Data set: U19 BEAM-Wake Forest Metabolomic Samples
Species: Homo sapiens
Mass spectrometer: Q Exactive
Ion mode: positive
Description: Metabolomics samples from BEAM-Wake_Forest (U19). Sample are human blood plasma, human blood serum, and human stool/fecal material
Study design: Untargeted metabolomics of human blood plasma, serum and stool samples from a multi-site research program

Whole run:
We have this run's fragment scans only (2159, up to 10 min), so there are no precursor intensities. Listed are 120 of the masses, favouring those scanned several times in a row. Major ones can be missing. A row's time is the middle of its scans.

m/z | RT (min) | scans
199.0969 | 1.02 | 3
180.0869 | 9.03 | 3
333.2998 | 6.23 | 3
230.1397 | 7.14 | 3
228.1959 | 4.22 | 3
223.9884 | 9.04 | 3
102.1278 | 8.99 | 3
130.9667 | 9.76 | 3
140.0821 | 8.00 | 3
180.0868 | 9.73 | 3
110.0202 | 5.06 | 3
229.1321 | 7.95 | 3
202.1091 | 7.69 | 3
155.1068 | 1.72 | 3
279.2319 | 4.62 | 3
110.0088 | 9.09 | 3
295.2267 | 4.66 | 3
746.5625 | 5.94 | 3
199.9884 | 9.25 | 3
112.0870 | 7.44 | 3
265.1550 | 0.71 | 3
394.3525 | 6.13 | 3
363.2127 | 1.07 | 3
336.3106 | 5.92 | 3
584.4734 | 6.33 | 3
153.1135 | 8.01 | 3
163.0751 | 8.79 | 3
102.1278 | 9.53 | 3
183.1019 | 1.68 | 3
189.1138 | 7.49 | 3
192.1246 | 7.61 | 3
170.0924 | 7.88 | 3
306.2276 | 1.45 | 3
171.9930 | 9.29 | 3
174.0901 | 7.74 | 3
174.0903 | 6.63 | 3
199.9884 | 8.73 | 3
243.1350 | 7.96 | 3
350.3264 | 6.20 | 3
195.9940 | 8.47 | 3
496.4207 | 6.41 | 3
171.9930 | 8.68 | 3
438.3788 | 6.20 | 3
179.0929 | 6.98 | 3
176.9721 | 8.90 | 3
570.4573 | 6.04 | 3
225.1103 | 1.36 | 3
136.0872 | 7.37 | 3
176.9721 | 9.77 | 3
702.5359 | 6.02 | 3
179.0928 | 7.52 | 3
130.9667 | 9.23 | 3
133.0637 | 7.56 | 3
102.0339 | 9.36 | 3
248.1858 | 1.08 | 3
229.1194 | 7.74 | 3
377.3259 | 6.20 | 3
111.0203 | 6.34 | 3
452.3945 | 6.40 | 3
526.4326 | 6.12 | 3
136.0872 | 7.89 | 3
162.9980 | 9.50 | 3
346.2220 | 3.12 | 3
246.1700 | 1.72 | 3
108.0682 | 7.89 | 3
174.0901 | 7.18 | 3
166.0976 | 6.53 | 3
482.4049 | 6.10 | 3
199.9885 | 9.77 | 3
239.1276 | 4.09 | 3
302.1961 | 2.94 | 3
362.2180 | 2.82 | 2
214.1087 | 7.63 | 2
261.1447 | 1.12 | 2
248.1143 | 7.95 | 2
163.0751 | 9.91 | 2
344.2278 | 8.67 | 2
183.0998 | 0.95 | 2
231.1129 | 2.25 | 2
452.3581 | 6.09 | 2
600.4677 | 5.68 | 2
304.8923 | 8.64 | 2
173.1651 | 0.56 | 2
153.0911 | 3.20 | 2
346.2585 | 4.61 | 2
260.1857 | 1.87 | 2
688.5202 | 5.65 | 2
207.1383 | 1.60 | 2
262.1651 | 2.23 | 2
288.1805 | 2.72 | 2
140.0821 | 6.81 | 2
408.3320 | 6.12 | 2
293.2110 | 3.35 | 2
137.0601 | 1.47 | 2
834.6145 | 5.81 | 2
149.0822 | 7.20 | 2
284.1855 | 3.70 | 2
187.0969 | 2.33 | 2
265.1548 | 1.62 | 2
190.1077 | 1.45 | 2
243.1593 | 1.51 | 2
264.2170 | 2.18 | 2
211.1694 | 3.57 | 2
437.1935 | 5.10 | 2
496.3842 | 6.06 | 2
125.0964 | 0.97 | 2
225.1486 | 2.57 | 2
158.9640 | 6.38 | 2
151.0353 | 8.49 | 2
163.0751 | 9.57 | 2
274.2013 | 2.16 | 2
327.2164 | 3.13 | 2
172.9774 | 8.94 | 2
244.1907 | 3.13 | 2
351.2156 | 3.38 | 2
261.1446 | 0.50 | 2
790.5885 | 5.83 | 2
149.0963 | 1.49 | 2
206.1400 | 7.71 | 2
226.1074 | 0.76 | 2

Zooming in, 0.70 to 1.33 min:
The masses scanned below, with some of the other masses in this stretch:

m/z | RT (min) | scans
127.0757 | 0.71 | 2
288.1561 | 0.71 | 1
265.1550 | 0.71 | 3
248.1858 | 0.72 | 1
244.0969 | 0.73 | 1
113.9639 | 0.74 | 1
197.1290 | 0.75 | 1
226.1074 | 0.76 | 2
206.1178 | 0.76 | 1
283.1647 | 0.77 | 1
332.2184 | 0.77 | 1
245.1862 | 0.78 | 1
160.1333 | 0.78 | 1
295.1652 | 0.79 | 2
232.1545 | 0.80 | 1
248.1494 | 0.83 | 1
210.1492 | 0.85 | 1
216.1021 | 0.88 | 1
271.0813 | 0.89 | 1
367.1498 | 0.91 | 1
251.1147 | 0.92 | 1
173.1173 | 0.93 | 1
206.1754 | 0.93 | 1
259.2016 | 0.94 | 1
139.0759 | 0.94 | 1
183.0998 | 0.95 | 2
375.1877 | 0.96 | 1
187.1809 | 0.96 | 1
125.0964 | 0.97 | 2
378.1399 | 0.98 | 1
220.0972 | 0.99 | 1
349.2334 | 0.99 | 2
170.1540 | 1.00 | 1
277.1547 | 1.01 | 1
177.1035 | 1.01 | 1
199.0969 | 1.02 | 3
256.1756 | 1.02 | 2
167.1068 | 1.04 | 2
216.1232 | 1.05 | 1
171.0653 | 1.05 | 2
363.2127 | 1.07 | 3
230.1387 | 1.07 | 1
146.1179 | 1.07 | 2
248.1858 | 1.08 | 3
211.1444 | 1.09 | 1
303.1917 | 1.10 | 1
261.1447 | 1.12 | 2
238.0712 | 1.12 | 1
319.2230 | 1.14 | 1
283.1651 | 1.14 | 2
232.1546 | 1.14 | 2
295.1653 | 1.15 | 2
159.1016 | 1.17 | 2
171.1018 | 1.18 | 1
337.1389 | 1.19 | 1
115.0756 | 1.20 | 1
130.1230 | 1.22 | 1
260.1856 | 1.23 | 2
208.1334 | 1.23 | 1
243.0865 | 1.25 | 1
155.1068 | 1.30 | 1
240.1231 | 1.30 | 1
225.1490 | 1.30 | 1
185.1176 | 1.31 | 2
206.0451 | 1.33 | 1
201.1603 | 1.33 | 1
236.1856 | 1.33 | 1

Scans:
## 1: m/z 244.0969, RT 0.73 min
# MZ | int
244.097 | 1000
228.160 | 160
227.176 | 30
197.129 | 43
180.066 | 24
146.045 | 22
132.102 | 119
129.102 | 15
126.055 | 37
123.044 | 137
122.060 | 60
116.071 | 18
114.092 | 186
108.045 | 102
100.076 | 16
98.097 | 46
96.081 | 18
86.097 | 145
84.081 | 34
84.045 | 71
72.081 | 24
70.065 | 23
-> Ion formula probably C14H14NO3+.

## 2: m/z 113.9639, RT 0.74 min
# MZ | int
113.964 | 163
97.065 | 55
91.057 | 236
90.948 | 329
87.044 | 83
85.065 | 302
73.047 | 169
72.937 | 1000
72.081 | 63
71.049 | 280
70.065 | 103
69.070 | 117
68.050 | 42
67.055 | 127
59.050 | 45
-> Reads as iron adduct ion (FeC2H4NO+). A better scan would help confirm this. (p = 0.95)

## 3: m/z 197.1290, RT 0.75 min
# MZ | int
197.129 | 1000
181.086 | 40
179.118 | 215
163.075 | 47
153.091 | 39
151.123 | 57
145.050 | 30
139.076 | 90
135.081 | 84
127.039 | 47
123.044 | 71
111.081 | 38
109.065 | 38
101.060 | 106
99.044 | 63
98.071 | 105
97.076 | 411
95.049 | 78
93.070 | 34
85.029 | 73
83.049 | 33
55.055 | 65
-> Ion formula probably C10H17N2O2+. A better scan would help confirm this. (p = 0.68).
Fragment ions: m/z 55.055 C4H7+; m/z 83.049 C5H7O+; m/z 85.029 C4H5O2+; m/z 93.070 C7H9+; m/z 95.049 C6H7O+; m/z 97.076 C5H9N2+; m/z 99.044 C5H7O2+; m/z 101.060 C5H9O2+; m/z 109.065 C7H9O+; m/z 111.081 C7H11O+; m/z 123.044 C7H7O2+; m/z 135.081 C9H11O+; m/z 139.076 C8H11O2+; m/z 151.123 C9H15N2+; m/z 153.091 C9H13O2+; m/z 179.118 C10H15N2O+; m/z 197.129 C10H17N2O2+ (precursor)

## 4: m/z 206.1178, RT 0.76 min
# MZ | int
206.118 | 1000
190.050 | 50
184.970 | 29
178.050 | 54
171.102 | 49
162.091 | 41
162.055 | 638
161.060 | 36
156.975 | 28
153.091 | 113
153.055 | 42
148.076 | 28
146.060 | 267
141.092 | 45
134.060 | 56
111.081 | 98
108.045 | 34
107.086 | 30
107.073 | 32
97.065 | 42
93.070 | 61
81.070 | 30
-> Ion formula C12H16NO2+; adduct and structure open. (p = 0.98).
Fragment ions: m/z 81.070 C6H9+; m/z 93.070 C7H9+; m/z 97.065 C6H9O+; m/z 107.086 C8H11+; m/z 108.045 C6H6NO+; m/z 111.081 C7H11O+; m/z 134.060 C8H8NO+; m/z 141.092 C8H13O2+; m/z 146.060 C9H8NO+; m/z 148.076 C9H10NO+; m/z 153.091 C9H13O2+; m/z 161.060 C10H9O2+; m/z 162.055 C9H8NO2+; m/z 162.091 C10H12NO+; m/z 206.118 C12H16NO2+ (precursor)

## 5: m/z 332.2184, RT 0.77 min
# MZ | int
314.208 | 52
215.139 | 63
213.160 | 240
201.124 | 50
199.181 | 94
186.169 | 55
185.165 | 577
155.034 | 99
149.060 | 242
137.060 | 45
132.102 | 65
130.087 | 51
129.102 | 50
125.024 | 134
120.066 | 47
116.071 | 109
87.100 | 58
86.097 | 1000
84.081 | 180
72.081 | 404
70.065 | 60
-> C15H30N3O5+; most likely C15H29N3O5 as [M+H]+. No structure assigned. (p = 0.96).
Structure candidates for C15H29N3O5 [M+H]+, most likely first: Leu-Val-Thr, CC(C)CC(N)C(=O)NC(C(=O)NC(C(=O)O)C(C)O)C(C)C 0.09; Ile-Val-Thr, CCC(C)C(N)C(=O)NC(C(=O)NC(C(=O)O)C(C)O)C(C)C 0.03; none of these 0.88
Fragment ions: m/z 70.065 C4H8N+; m/z 72.081 C4H10N+; m/z 84.081 C5H10N+; m/z 86.097 C5H12N+; m/z 116.071 C5H10NO2+; m/z 120.066 C4H10NO3+; m/z 125.024 C6H5O3+; m/z 129.102 C6H13N2O+; m/z 130.087 C6H12NO2+; m/z 132.102 C6H14NO2+; m/z 137.060 C8H9O2+; m/z 149.060 C9H9O2+; m/z 155.034 C7H7O4+; m/z 185.165 C10H21N2O+; m/z 199.181 C11H23N2O+; m/z 201.124 C9H17N2O3+; m/z 213.160 C11H21N2O2+; m/z 215.139 C10H19N2O3+; m/z 314.208 C15H28N3O4+

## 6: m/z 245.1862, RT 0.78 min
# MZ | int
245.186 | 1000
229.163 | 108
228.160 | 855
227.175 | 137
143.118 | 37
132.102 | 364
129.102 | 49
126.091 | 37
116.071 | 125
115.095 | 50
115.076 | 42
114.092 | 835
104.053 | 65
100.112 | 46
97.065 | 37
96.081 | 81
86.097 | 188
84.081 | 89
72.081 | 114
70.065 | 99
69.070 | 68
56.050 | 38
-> C12H25N2O3+; most likely C12H24N2O3 as [M+H]+. No structure assigned. (p = 0.98).
Fragment ions: m/z 56.050 C3H6N+; m/z 69.070 C5H9+; m/z 70.065 C4H8N+; m/z 72.081 C4H10N+; m/z 84.081 C5H10N+; m/z 86.097 C5H12N+; m/z 96.081 C6H10N+; m/z 97.065 C6H9O+; m/z 100.112 C6H14N+; m/z 114.092 C6H12NO+; m/z 115.076 C6H11O2+; m/z 116.071 C5H10NO2+; m/z 126.091 C7H12NO+; m/z 129.102 C6H13N2O+; m/z 132.102 C6H14NO2+; m/z 143.118 C7H15N2O+; m/z 227.175 C12H23N2O2+; m/z 228.160 C12H22NO3+; m/z 245.186 C12H25N2O3+ (precursor)

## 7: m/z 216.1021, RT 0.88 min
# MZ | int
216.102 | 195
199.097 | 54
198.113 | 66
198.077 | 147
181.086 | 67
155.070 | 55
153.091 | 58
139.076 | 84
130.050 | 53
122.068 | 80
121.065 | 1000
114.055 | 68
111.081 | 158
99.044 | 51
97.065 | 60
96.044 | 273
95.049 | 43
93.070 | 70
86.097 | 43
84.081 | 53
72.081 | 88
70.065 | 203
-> Ion formula C13H14NO2+; adduct and structure open. (p = 1.00).
Fragment ions: m/z 70.065 C4H8N+; m/z 84.081 C5H10N+; m/z 93.070 C7H9+; m/z 95.049 C6H7O+; m/z 96.044 C5H6NO+; m/z 97.065 C6H9O+; m/z 99.044 C5H7O2+; m/z 111.081 C7H11O+; m/z 114.055 C5H8NO2+; m/z 121.065 C8H9O+; m/z 139.076 C8H11O2+; m/z 216.102 C13H14NO2+ (precursor)

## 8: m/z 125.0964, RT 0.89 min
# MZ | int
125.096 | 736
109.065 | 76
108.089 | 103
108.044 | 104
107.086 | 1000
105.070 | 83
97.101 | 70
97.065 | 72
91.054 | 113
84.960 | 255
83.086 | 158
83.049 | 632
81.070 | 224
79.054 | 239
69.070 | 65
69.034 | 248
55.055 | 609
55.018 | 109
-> Ion formula C8H13O+; adduct and structure open. May be an in-source fragment. (p = 1.00).
Fragment ions: m/z 55.018 C3H3O+; m/z 55.055 C4H7+; m/z 69.034 C4H5O+; m/z 69.070 C5H9+; m/z 79.054 C6H7+; m/z 81.070 C6H9+; m/z 83.049 C5H7O+; m/z 83.086 C6H11+; m/z 91.054 C7H7+; m/z 97.065 C6H9O+; m/z 97.101 C7H13+; m/z 107.086 C8H11+; m/z 109.065 C7H9O+; m/z 125.096 C8H13O+ (precursor)

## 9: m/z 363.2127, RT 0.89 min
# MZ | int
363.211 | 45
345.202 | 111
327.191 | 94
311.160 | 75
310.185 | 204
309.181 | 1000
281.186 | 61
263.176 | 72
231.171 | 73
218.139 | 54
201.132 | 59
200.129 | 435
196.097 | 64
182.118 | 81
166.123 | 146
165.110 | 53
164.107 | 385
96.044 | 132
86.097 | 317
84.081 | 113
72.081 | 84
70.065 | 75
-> C16H31N2O7+; most likely C16H30N2O7 as [M+H]+. No structure assigned. (p = 0.98).
Fragment ions: m/z 70.065 C4H8N+; m/z 72.081 C4H10N+; m/z 84.081 C5H10N+; m/z 86.097 C5H12N+; m/z 96.044 C5H6NO+; m/z 164.107 C10H14NO+; m/z 166.123 C10H16NO+; m/z 182.118 C10H16NO2+; m/z 196.097 C10H14NO3+; m/z 200.129 C10H18NO3+; m/z 218.139 C10H20NO4+; m/z 231.171 C11H23N2O3+; m/z 263.176 C15H23N2O2+; m/z 281.186 C15H25N2O3+; m/z 309.181 C16H25N2O4+; m/z 311.160 C15H23N2O5+; m/z 327.191 C16H27N2O5+; m/z 345.202 C16H29N2O6+; m/z 363.211 C16H31N2O7+ (precursor)

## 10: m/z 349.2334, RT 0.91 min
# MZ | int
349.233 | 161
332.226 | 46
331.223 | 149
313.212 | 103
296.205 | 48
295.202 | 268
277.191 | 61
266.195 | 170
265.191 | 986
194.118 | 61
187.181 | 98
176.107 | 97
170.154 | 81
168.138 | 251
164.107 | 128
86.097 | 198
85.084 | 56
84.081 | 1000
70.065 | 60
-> C16H33N2O6+; most likely C16H32N2O6 as [M+H]+. No structure assigned. (p = 0.83). Class: Organooxygen compounds.
Fragment ions: m/z 70.065 C4H8N+; m/z 84.081 C5H10N+; m/z 86.097 C5H12N+; m/z 164.107 C10H14NO+; m/z 168.138 C10H18NO+; m/z 170.154 C10H20NO+; m/z 176.107 C11H14NO+; m/z 187.181 C10H23N2O+; m/z 265.191 C15H25N2O2+; m/z 277.191 C16H25N2O2+; m/z 295.202 C16H27N2O3+; m/z 313.212 C16H29N2O4+; m/z 331.223 C16H31N2O5+; m/z 349.233 C16H33N2O6+ (precursor)

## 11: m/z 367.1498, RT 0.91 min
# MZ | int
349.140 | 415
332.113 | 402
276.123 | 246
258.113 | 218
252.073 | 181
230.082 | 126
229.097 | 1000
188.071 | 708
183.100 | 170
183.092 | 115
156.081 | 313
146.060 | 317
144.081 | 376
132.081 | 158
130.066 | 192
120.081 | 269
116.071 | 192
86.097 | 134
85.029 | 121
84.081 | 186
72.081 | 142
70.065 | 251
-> C17H23N2O7+; most likely C17H22N2O7 as [M+H]+. No structure assigned. (p = 0.96).
Structure candidates for C17H22N2O7 [M+H]+, most likely first: 1-beta-D-Glucopyranosyl-L-tryptophan, NC(Cc1cn(C2OC(CO)C(O)C(O)C2O)c2ccccc12)C(=O)O 0.09; Tryptophan 2-C-mannoside, NC(Cc1c(C2OC(CO)C(O)C(O)C2O)[nH]c2ccccc12)C(=O)O 0.06; none of these 0.85
Fragment ions: m/z 70.065 C4H8N+; m/z 72.081 C4H10N+; m/z 84.081 C5H10N+; m/z 85.029 C4H5O2+; m/z 86.097 C5H12N+; m/z 116.071 C5H10NO2+; m/z 120.081 C8H10N+; m/z 130.066 C9H8N+; m/z 132.081 C9H10N+; m/z 144.081 C10H10N+; m/z 146.060 C9H8NO+; m/z 156.081 C11H10N+; m/z 183.092 C12H11N2+; m/z 188.071 C11H10NO2+; m/z 229.097 C13H13N2O2+; m/z 230.082 C13H12NO3+; m/z 258.113 C15H16NO3+; m/z 276.123 C15H18NO4+; m/z 332.113 C17H18NO6+; m/z 349.140 C17H21N2O6+

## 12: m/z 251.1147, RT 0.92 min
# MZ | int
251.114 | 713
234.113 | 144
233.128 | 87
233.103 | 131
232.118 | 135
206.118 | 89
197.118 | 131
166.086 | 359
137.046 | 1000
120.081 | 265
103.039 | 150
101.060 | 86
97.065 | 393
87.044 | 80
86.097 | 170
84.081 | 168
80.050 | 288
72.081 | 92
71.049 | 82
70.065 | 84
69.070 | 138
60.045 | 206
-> Ion formula probably C11H15N4O3+. A better scan would help confirm this. (p = 0.55).
Fragment ions: m/z 60.045 C2H6NO+; m/z 69.070 C5H9+; m/z 70.065 C4H8N+; m/z 71.049 C4H7O+; m/z 72.081 C4H10N+; m/z 80.050 C5H6N+; m/z 84.081 C5H10N+; m/z 86.097 C5H12N+; m/z 87.044 C4H7O2+; m/z 97.065 C6H9O+; m/z 101.060 C5H9O2+; m/z 103.039 C4H7O3+; m/z 120.081 C8H10N+; m/z 137.046 C5H5N4O+; m/z 166.086 C9H12NO2+; m/z 233.103 C11H13N4O2+; m/z 251.114 C11H15N4O3+ (precursor)

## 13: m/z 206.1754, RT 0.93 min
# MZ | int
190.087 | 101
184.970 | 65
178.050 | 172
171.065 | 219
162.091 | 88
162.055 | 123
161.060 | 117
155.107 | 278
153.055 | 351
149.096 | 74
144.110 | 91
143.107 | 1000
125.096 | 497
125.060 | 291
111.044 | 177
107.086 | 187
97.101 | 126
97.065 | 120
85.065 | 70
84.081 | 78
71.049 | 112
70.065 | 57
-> C10H24NO3+; most likely C10H20O3 as [M+NH4]+. No structure assigned. (p = 0.94).
Fragment ions: m/z 71.049 C4H7O+; m/z 85.065 C5H9O+; m/z 97.065 C6H9O+; m/z 97.101 C7H13+; m/z 107.086 C8H11+; m/z 125.096 C8H13O+; m/z 143.107 C8H15O2+

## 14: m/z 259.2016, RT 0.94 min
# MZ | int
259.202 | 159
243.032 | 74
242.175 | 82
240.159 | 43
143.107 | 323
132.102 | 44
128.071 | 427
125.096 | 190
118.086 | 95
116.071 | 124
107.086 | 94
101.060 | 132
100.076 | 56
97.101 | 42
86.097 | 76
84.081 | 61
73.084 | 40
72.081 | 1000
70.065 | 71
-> C13H27N2O3+; most likely C13H26N2O3 as [M+H]+. No structure assigned. (p = 0.95).
Structure candidates for C13H26N2O3 [M+H]+, most likely first: NCCCCNC(=O)CCCCCCCC(=O)O (in silico) 0.15; none of these 0.85
Fragment ions: m/z 70.065 C4H8N+; m/z 72.081 C4H10N+; m/z 84.081 C5H10N+; m/z 86.097 C5H12N+; m/z 97.101 C7H13+; m/z 100.076 C5H10NO+; m/z 101.060 C5H9O2+; m/z 107.086 C8H11+; m/z 116.071 C5H10NO2+; m/z 118.086 C5H12NO2+; m/z 125.096 C8H13O+; m/z 128.071 C6H10NO2+; m/z 132.102 C6H14NO2+; m/z 143.107 C8H15O2+; m/z 242.175 C13H24NO3+; m/z 259.202 C13H27N2O3+ (precursor)

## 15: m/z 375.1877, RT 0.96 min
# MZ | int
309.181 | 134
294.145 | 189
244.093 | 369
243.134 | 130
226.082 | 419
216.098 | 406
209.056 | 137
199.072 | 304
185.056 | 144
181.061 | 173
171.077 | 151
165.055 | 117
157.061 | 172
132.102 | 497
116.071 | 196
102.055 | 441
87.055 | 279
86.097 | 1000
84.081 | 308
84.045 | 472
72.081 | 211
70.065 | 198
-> C15H27N4O7+; most likely C15H26N4O7 as [M+H]+. No structure assigned. (p = 0.97).
Structure candidates for C15H26N4O7 [M+H]+, most likely first: Asn-Glu-Ile, CCC(C)C(NC(=O)C(CCC(=O)O)NC(=O)C(N)CC(N)=O)C(=O)O 0.09; Asn-Glu-Leu, CC(C)CC(NC(=O)C(CCC(=O)O)NC(=O)C(N)CC(N)=O)C(=O)O 0.06; none of these 0.85
Fragment ions: m/z 70.065 C4H8N+; m/z 72.081 C4H10N+; m/z 84.045 C4H6NO+; m/z 84.081 C5H10N+; m/z 86.097 C5H12N+; m/z 87.055 C3H7N2O+; m/z 102.055 C4H8NO2+; m/z 116.071 C5H10NO2+; m/z 132.102 C6H14NO2+; m/z 157.061 C6H9N2O3+; m/z 165.055 C9H9O3+; m/z 171.077 C7H11N2O3+; m/z 181.061 C8H9N2O3+; m/z 185.056 C7H9N2O4+; m/z 199.072 C8H11N2O4+; m/z 216.098 C8H14N3O4+; m/z 226.082 C9H12N3O4+; m/z 243.134 C11H19N2O4+; m/z 244.093 C9H14N3O5+; m/z 294.145 C14H20N3O4+

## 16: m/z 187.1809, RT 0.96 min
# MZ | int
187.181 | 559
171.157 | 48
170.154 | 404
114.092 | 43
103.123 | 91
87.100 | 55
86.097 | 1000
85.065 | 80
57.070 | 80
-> C10H23N2O+; most likely C10H22N2O as [M+H]+. No structure assigned. (p = 0.99).
Structure candidates for C10H22N2O [M+H]+, most likely first: C5:0 Cadaverine, CCCCC(=O)NCCCCCN (in silico) 0.06; N-(5-aminopentyl)-3-methylbutanamide, CC(C)CC(=O)NCCCCCN (in silico) 0.05; none of these 0.89
Fragment ions: m/z 57.070 C4H9+; m/z 85.065 C5H9O+; m/z 86.097 C5H12N+; m/z 103.123 C5H15N2+; m/z 114.092 C6H12NO+; m/z 170.154 C10H20NO+; m/z 187.181 C10H23N2O+ (precursor)

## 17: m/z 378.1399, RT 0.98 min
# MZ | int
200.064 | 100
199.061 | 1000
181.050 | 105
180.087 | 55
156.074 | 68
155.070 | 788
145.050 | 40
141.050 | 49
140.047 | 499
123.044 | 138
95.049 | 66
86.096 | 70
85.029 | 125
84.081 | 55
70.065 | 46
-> Ion formula C15H24NO10+; adduct and structure open. (p = 1.00).
Fragment ions: m/z 85.029 C4H5O2+; m/z 95.049 C6H7O+; m/z 123.044 C7H7O2+; m/z 140.047 C7H8O3+•; m/z 145.050 C6H9O4+; m/z 155.070 C8H11O3+; m/z 180.087 C6H14NO5+; m/z 181.050 C9H9O4+; m/z 199.061 C9H11O5+

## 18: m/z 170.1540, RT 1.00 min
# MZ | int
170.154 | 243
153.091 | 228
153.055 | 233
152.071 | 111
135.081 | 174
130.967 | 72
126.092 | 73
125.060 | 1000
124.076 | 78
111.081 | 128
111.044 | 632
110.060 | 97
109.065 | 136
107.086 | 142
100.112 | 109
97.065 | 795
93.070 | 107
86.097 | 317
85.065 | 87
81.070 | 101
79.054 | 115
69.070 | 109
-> Comes out with scan 16, and together they fit one molecule, C10H22N2O, as [M+H]+ there and [M+H-NH3]+ here. So this ion is probably C10H20NO+.

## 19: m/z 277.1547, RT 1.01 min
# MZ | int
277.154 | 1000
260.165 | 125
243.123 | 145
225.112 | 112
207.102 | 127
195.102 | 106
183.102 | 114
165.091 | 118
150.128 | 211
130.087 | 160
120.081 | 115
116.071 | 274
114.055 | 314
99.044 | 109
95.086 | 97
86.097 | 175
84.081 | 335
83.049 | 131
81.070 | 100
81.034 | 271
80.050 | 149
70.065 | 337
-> Ion formula probably C15H21N2O3+. (p = 0.82).
Fragment ions: m/z 70.065 C4H8N+; m/z 80.050 C5H6N+; m/z 81.034 C5H5O+; m/z 81.070 C6H9+; m/z 83.049 C5H7O+; m/z 84.081 C5H10N+; m/z 86.097 C5H12N+; m/z 95.086 C7H11+; m/z 99.044 C5H7O2+; m/z 114.055 C5H8NO2+; m/z 116.071 C5H10NO2+; m/z 120.081 C8H10N+; m/z 130.087 C6H12NO2+; m/z 150.128 C10H16N+; m/z 165.091 C10H13O2+; m/z 183.102 C10H15O3+; m/z 195.102 C11H15O3+; m/z 207.102 C12H15O3+; m/z 277.154 C15H21N2O3+ (precursor)

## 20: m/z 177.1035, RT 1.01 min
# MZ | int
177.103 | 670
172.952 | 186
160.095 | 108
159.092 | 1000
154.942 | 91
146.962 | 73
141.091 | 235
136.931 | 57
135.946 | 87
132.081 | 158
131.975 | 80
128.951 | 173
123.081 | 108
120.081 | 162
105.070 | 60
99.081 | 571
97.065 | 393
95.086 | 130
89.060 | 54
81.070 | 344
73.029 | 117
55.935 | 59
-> Neutral losses: CH3NO to 132.081. Fragments with one fitting formula: 159.092 C10H11N2+, 132.081 C9H10N+, 123.081 C8H11O+, 120.081 C8H10N+, 105.070 C8H9+, 99.081 C6H11O+, 97.065 C6H9O+, 95.086 C7H11+, 81.070 C6H9+.

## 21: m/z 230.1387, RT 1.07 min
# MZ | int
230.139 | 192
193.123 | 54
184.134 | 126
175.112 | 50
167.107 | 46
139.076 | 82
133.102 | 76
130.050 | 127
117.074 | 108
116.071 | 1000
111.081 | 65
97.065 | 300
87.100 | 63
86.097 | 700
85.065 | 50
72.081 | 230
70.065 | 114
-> Ion formula C11H20NO4+; adduct and structure open. (p = 1.00). Class: Carboxylic acids and derivatives.
Fragment ions: m/z 70.065 C4H8N+; m/z 72.081 C4H10N+; m/z 85.065 C5H9O+; m/z 86.097 C5H12N+; m/z 97.065 C6H9O+; m/z 111.081 C7H11O+; m/z 116.071 C5H10NO2+; m/z 130.050 C5H8NO3+; m/z 133.102 C10H13+; m/z 139.076 C8H11O2+; m/z 167.107 C10H15O2+; m/z 184.134 C10H18NO2+; m/z 230.139 C11H20NO4+ (precursor)

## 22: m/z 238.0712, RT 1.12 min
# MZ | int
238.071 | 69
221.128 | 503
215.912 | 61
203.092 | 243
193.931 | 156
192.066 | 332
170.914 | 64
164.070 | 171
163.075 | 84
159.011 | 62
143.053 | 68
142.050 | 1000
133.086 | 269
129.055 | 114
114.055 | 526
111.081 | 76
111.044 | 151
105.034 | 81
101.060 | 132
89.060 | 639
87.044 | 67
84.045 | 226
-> [M+H]+ of C11H11NO5; a weak lead is O=C(CN1C(=O)CCC1C(=O)O)c1ccco1 or something close to it. (p = 0.51). Class: Carboxylic acids and derivatives. A better scan would help confirm this.
Structure candidates for C11H11NO5 [M+H]+, most likely first: O=C(CN1C(=O)CCC1C(=O)O)c1ccco1 0.39; none of these 0.61
Fragment ions: m/z 84.045 C4H6NO+; m/z 87.044 C4H7O2+; m/z 101.060 C5H9O2+; m/z 105.034 C7H5O+; m/z 111.044 C6H7O2+; m/z 114.055 C5H8NO2+; m/z 129.055 C6H9O3+; m/z 142.050 C6H8NO3+; m/z 163.075 C10H11O2+; m/z 164.070 C9H10NO2+; m/z 192.066 C10H10NO3+; m/z 238.071 C11H12NO5+ (precursor)

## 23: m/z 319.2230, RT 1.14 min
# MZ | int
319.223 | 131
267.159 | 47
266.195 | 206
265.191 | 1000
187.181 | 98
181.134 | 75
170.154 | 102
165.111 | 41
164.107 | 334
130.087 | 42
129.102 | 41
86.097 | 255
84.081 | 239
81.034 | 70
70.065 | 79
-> Formula C15H30N2O5 ([M+H]+), rings plus double bonds: 2. No structure assigned.
Fragment ions: m/z 70.065 C4H8N+; m/z 81.034 C5H5O+; m/z 84.081 C5H10N+; m/z 86.097 C5H12N+; m/z 129.102 C6H13N2O+; m/z 130.087 C6H12NO2+; m/z 164.107 C10H14NO+; m/z 170.154 C10H20NO+; m/z 187.181 C10H23N2O+; m/z 265.191 C15H25N2O2+; m/z 319.223 C15H31N2O5+ (precursor)

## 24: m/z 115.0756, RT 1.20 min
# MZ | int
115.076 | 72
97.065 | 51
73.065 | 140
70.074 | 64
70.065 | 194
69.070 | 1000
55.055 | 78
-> Neutral formula C6H10O2 ([M+H]+); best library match Gamma-Caprolactone, SMILES CCC1CCC(=O)O1.
Fragment ions: m/z 55.055 C4H7+; m/z 69.070 C5H9+; m/z 73.065 C4H9O+; m/z 97.065 C6H9O+; m/z 115.076 C6H11O2+ (precursor)

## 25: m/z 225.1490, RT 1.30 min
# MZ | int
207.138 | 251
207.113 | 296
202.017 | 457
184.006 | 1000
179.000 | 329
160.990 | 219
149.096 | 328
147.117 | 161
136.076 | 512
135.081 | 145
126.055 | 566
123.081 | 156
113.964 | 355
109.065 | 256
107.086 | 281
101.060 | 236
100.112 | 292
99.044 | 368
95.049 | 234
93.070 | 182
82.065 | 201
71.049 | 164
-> Neutral losses: H2O to 207.138. Fragments with one fitting formula: 149.096 C10H13O+, 147.117 C11H15+, 135.081 C9H11O+, 123.081 C8H11O+, 109.065 C7H9O+, 107.086 C8H11+, 101.060 C5H9O2+, 100.112 C6H14N+, 99.044 C5H7O2+, 95.049 C6H7O+, 93.070 C7H9+, 71.049 C4H7O+.

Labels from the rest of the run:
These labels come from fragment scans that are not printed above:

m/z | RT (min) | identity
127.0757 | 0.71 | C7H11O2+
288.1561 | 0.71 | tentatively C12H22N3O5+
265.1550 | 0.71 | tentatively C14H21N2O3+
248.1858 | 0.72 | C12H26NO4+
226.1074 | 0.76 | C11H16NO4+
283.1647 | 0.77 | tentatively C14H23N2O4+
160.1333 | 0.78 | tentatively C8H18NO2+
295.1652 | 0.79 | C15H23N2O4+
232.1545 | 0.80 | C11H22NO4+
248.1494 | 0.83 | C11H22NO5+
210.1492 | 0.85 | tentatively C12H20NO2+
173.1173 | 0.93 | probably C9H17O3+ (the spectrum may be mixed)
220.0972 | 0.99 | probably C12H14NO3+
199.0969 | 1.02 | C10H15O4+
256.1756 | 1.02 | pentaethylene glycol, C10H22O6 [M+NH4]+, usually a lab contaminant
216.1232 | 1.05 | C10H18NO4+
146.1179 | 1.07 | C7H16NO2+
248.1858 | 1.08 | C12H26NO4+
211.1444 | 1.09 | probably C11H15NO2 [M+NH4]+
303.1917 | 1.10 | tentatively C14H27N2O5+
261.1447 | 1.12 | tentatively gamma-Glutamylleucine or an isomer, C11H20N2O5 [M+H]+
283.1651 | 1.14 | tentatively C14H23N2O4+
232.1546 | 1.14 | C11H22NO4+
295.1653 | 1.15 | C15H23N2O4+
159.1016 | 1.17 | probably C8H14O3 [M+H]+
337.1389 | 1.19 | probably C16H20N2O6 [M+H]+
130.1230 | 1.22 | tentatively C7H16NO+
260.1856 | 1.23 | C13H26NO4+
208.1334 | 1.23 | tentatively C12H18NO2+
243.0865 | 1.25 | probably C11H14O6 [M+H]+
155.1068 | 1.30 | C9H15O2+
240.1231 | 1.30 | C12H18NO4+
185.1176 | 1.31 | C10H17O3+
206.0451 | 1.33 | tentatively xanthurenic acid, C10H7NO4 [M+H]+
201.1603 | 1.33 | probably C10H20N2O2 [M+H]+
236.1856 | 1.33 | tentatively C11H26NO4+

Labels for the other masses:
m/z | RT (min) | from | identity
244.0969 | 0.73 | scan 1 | tentatively C14H14NO3+
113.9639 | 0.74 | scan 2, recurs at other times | probably an iron adduct ion (perhaps background, or a peak's tail)
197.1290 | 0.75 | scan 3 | tentatively C10H17N2O2+
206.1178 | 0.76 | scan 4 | C12H16NO2+
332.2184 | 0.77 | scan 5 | probably C15H29N3O5 [M+H]+
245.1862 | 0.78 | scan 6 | probably C12H24N2O3 [M+H]+
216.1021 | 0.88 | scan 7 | C13H14NO2+
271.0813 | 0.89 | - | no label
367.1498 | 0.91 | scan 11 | probably C17H22N2O7 [M+H]+
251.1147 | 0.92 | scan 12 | tentatively C11H15N4O3+
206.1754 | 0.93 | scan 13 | probably C10H20O3 [M+NH4]+
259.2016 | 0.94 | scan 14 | probably C13H26N2O3 [M+H]+
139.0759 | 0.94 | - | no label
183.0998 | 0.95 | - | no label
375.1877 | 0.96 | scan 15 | probably C15H26N4O7 [M+H]+
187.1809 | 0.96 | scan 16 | probably C10H22N2O [M+H]+
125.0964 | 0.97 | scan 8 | C8H13O+
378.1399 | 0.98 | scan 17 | C15H24NO10+
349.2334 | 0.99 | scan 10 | probably C16H32N2O6 [M+H]+
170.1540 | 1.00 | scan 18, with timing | probably [M+H-NH3]+ of the molecule that gives 187.1809 (C10H22N2O)
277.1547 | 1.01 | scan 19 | tentatively C15H21N2O3+
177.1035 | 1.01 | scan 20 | no label
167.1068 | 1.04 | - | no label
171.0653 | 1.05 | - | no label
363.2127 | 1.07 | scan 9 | probably C16H30N2O7 [M+H]+
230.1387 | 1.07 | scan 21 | C11H20NO4+
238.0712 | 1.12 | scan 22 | tentatively O=C(CN1C(=O)CCC1C(=O)O)c1ccco1 or an isomer, C11H11NO5 [M+H]+
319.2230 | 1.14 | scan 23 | probably C15H30N2O5 [M+H]+
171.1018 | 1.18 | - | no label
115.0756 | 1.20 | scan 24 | putatively Gamma-Caprolactone, C6H10O2 [M+H]+
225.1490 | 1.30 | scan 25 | no label

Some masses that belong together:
- At 0.96 min, 2 masses probably come from one molecule, C10H22N2O: 187.1809 [M+H]+ and 170.1540 [M+H-NH3]+.